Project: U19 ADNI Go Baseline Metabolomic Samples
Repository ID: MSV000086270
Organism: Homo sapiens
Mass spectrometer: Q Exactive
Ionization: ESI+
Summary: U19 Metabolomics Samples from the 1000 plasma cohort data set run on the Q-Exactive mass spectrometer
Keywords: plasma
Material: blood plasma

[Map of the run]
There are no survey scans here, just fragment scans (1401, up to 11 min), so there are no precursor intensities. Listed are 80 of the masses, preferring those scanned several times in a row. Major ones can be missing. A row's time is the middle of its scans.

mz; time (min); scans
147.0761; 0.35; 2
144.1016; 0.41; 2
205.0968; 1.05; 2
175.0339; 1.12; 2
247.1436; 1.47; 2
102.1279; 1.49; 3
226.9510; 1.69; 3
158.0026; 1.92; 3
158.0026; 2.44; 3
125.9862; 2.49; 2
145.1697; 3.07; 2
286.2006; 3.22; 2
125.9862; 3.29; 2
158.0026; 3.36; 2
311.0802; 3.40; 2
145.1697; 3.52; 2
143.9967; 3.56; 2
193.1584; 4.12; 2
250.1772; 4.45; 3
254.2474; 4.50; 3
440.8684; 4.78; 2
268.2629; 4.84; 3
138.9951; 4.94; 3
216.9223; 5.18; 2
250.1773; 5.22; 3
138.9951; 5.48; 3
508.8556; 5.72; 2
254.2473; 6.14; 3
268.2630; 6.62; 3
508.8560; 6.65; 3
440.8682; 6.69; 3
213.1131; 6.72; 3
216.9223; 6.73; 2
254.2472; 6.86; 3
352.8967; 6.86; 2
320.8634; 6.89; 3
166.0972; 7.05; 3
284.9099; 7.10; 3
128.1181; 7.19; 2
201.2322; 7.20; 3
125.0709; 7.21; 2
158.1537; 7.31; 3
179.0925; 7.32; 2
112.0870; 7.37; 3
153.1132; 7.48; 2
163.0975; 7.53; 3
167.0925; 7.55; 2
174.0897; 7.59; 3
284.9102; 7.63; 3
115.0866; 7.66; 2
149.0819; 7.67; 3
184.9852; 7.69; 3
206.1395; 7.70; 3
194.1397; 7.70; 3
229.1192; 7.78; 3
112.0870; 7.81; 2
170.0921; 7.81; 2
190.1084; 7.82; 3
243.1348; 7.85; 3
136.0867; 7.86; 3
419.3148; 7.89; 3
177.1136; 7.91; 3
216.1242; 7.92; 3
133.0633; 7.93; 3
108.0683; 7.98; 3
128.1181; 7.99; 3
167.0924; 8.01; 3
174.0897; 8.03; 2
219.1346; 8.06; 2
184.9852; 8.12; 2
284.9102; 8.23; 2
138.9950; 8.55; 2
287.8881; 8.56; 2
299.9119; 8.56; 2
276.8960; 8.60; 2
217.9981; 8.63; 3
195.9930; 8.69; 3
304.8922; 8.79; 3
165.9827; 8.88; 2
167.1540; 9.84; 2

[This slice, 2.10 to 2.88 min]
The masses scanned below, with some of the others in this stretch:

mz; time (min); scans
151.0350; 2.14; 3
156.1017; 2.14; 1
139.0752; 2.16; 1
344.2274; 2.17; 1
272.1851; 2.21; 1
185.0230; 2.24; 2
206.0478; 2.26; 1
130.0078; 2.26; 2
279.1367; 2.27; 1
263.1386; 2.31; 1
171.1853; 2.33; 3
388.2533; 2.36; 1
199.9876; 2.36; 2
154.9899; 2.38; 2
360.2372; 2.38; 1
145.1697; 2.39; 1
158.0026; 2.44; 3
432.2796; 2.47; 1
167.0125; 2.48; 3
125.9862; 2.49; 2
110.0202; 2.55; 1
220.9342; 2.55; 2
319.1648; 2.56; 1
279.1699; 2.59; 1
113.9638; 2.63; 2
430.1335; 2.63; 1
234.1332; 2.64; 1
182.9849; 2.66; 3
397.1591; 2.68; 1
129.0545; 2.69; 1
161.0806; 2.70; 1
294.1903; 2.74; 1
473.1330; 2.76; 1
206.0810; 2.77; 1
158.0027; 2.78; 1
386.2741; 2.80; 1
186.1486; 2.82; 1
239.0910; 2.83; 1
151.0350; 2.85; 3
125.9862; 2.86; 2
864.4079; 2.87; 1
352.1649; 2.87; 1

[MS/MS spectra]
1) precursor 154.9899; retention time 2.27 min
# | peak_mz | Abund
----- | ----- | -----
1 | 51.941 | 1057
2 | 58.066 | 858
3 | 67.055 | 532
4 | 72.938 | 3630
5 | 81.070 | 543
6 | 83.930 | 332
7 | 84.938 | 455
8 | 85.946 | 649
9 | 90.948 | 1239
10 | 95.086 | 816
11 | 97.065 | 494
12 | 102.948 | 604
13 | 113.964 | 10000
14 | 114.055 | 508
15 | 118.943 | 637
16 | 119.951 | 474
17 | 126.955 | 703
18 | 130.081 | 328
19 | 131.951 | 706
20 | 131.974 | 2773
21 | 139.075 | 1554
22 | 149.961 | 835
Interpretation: Likely inorganic or metal-containing ion.

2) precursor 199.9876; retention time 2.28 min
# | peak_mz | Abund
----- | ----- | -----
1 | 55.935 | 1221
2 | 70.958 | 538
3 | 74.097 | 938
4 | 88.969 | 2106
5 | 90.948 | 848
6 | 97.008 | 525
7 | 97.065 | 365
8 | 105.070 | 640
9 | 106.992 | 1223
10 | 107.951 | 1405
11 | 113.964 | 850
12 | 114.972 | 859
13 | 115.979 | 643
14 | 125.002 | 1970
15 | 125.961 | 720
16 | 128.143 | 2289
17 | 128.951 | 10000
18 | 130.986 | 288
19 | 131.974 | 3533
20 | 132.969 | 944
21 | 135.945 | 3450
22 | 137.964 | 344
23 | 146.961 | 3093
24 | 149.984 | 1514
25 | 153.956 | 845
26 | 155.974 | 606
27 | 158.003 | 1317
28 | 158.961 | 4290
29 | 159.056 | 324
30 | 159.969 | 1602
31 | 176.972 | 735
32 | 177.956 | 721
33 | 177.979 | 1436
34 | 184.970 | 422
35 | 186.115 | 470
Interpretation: Likely inorganic or metal-containing ion.

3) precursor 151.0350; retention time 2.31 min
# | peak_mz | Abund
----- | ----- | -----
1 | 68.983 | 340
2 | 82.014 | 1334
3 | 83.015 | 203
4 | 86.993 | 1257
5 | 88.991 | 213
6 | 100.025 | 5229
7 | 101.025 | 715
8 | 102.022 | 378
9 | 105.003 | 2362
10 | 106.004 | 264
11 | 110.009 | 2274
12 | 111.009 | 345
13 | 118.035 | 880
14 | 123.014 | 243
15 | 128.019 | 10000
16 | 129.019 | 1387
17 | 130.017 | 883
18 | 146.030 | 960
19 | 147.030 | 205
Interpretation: Likely magnesium adduct ion: MgC5H7N2O2+.

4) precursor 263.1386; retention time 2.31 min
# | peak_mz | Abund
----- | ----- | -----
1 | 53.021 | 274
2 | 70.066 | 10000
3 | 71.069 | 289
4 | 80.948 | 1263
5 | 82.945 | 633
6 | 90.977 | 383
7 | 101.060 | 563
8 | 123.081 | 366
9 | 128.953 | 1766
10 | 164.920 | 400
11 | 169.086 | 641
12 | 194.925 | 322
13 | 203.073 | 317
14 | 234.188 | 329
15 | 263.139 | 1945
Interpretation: Likely Prolylyphenylalanine, O=C(O)C(Cc1ccccc1)NC(=O)C1CCCN1 or a close isomer (C14H18N2O3, [M+H]+). Class: Carboxylic acids and derivatives.
Annotated peaks:
263.139: precursor
169.086: C9H13O3+ (C5H6N2 lost)
101.060: C5H9O2+
70.066: C4H8N+

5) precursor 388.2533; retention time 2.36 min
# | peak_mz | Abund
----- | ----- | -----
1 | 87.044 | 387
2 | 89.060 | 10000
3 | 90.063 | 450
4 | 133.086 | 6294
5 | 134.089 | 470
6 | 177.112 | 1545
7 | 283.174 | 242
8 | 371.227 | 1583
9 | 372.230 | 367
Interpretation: [M+NH4]+ of C16H34O9, probably Octaethylene glycol, OCCOCCOCCOCCOCCOCCOCCOCCO.
Chance of each structure for C16H34O9 [M+NH4]+:
Octaethylene glycol, OCCOCCOCCOCCOCCOCCOCCOCCO 90%
none of these 10%
Annotated peaks:
371.227: C16H35O9+ (NH3 lost)
177.112: C8H17O4+ (*CCOCCOCCOCCO)
133.086: C6H13O3+ (*CCOCCOCCO)
89.060: C4H9O2+ (*CCOCCO)

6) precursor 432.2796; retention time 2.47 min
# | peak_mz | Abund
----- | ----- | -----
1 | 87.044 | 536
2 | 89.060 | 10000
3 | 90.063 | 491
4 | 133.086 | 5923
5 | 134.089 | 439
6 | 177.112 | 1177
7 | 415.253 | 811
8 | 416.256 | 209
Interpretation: [M+NH4]+ of C18H38O10, probably Nonaethylene glycol, OCCOCCOCCOCCOCCOCCOCCOCCOCCO.
Chance of each structure for C18H38O10 [M+NH4]+:
Nonaethylene glycol, OCCOCCOCCOCCOCCOCCOCCOCCOCCO 88%
none of these 12%
Annotated peaks:
415.253: C18H39O10+ (NH3 lost)
177.112: C8H17O4+ (*CCOCCOCCOCCO)
133.086: C6H13O3+ (*CCOCCOCCO)
89.060: C4H9O2+ (*CCOCCO)
87.044: C4H7O2+

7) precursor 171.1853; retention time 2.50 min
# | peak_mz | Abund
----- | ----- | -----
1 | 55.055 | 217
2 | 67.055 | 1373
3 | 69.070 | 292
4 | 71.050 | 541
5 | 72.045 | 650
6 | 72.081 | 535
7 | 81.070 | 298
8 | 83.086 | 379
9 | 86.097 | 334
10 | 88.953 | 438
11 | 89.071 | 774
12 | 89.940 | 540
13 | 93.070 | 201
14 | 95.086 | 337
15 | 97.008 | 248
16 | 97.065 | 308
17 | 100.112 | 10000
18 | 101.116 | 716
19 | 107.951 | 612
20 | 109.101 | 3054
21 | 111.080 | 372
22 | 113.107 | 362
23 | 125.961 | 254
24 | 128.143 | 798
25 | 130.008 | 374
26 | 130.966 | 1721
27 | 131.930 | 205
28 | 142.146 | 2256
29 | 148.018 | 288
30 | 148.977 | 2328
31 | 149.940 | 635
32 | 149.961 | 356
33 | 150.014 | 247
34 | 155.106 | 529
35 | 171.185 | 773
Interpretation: Likely formula C10H22N2 ([M+H]+, ion C10H23N2+).
Annotated peaks:
171.185: precursor
128.143: C8H18N+ (C2H5N lost)
100.112: C6H14N+ (C4H9N lost)
72.081: C4H10N+ (C6H13N lost)
67.055: C5H7+

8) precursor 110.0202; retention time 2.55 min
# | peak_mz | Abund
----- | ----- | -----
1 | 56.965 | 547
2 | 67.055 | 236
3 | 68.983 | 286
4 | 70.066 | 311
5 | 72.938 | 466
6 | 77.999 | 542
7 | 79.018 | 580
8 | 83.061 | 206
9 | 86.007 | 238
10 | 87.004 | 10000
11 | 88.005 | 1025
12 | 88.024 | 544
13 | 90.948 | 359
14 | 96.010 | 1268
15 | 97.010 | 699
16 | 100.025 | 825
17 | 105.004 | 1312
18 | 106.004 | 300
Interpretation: Likely inorganic or metal-containing ion.

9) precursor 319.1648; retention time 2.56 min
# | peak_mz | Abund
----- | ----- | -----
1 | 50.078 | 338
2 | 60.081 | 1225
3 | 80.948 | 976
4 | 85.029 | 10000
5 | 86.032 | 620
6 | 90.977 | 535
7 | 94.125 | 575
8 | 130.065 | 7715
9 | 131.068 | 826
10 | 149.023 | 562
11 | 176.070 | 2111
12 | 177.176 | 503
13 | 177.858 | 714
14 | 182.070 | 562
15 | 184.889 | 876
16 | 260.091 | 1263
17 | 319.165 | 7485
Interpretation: Tentatively C[N+](C)(C)CC(CC(=O)[O-])OC(=O)Cc1c[nH]c2ccccc12 (C17H22N2O4, [M+H]+).
Chance of each structure for C17H22N2O4 [M+H]+:
C[N+](C)(C)CC(CC(=O)[O-])OC(=O)Cc1c[nH]c2ccccc12 60%
none of these 40%
Annotated peaks:
319.165: precursor
260.091: C14H14NO4+ (C3H9N lost)
176.070: C10H10NO2+
149.023: C8H5O3+
130.065: C9H8N+
85.029: C4H5O2+
60.081: C3H10N+

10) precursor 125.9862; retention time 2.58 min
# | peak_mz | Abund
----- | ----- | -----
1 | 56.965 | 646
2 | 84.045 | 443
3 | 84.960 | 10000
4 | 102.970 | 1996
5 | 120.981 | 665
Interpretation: Likely calcium adduct ion: CaC3H4NO2+.

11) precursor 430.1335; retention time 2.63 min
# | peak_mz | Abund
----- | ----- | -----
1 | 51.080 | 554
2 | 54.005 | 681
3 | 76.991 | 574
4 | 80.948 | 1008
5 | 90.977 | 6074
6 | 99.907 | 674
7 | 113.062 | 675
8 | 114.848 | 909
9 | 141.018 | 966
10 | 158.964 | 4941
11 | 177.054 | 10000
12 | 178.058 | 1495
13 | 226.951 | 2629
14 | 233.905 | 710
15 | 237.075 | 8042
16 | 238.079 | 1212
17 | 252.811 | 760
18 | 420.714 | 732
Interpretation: Best ion formula, uncertain: C18H24NO11+.
Annotated peaks:
237.075: C12H13O5+
177.054: C10H9O3+
141.018: C6H5O4+

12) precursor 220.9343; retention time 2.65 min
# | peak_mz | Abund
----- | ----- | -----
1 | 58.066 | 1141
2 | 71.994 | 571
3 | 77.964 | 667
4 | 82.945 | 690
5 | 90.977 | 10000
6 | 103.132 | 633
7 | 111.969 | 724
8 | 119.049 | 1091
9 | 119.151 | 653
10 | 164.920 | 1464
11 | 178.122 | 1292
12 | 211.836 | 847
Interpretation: Likely inorganic or metal-containing ion. A better scan would help confirm this.

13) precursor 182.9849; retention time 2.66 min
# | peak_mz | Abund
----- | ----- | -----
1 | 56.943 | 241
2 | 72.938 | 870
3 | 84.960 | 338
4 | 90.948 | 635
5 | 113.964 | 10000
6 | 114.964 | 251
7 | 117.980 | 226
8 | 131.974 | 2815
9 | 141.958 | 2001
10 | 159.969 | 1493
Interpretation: Likely inorganic or metal-containing ion.

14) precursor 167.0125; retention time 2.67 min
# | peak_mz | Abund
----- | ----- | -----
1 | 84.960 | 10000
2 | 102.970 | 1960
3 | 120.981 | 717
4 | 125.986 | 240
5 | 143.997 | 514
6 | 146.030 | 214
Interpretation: Likely inorganic or metal-containing ion.

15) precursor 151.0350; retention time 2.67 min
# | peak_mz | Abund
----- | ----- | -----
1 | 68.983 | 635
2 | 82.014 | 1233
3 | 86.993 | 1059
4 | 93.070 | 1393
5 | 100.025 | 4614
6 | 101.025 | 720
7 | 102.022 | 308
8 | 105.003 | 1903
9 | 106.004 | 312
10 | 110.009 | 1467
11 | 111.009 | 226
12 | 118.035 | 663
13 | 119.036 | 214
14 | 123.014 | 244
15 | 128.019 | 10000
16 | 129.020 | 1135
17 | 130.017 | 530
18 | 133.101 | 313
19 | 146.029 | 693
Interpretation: Likely magnesium adduct ion: MgC5H7N2O2+.

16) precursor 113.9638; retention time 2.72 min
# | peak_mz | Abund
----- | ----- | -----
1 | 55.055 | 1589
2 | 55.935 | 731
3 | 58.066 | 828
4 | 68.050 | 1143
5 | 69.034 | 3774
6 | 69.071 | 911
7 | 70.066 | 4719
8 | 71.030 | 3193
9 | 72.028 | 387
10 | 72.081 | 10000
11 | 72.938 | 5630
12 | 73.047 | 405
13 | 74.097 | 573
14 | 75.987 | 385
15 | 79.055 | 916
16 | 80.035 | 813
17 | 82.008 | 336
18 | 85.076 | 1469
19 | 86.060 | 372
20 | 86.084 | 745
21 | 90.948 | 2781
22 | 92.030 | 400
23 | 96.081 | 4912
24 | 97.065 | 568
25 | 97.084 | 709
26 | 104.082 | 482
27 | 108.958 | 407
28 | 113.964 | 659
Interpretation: Unassigned.

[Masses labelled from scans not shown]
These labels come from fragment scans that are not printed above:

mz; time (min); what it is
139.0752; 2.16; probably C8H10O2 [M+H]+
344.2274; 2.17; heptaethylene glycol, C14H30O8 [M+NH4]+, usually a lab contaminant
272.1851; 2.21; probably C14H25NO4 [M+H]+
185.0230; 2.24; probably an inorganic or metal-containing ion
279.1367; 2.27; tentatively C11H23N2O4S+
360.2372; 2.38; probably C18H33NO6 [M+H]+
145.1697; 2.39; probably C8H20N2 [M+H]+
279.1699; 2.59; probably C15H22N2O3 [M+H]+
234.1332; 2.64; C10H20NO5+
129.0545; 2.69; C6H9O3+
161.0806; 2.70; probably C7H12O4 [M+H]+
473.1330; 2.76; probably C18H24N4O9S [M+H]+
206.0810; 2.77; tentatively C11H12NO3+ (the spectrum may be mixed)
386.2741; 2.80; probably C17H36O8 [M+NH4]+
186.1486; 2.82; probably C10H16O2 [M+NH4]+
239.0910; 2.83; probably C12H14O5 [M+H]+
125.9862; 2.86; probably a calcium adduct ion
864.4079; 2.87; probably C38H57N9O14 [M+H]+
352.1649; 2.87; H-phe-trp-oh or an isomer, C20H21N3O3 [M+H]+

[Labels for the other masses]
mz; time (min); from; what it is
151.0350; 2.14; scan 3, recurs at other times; probably a magnesium adduct ion (perhaps background, or a peak's tail)
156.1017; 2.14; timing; probably [M+NH4]+ of the molecule that gives 139.0752 (C8H10O2)
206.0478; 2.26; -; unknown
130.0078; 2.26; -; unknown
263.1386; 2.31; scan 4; likely Prolylyphenylalanine or an isomer, C14H18N2O3 [M+H]+
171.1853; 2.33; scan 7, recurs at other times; probably C10H22N2 [M+H]+ (perhaps background, or a peak's tail)
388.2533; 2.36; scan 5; likely Octaethylene glycol, C16H34O9 [M+NH4]+, usually a lab contaminant
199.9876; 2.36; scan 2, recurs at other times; probably an inorganic or metal-containing ion (perhaps background, or a peak's tail)
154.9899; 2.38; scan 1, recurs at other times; probably an inorganic or metal-containing ion (perhaps background, or a peak's tail)
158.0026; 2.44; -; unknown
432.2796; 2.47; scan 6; likely Nonaethylene glycol, C18H38O10 [M+NH4]+, usually a lab contaminant
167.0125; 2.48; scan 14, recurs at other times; probably an inorganic or metal-containing ion (perhaps background, or a peak's tail)
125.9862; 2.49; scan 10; probably a calcium adduct ion
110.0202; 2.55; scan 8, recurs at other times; probably an inorganic or metal-containing ion (perhaps background, or a peak's tail)
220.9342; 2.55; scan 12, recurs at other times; probably an inorganic or metal-containing ion (perhaps background, or a peak's tail)
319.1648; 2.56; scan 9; tentatively C[N+](C)(C)CC(CC(=O)[O-])OC(=O)Cc1c[nH]c2ccccc12, C17H22N2O4 [M+H]+
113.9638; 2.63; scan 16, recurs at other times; unknown (perhaps background, or a peak's tail)
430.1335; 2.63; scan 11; tentatively C18H24NO11+
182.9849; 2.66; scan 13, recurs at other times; probably an inorganic or metal-containing ion (perhaps background, or a peak's tail)
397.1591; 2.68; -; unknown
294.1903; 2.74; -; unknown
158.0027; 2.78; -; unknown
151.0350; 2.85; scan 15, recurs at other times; probably a magnesium adduct ion (perhaps background, or a peak's tail)

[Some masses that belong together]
- At 2.16 min, 2 masses probably come from one molecule, C8H10O2: 139.0752 [M+H]+ and 156.1017 [M+NH4]+.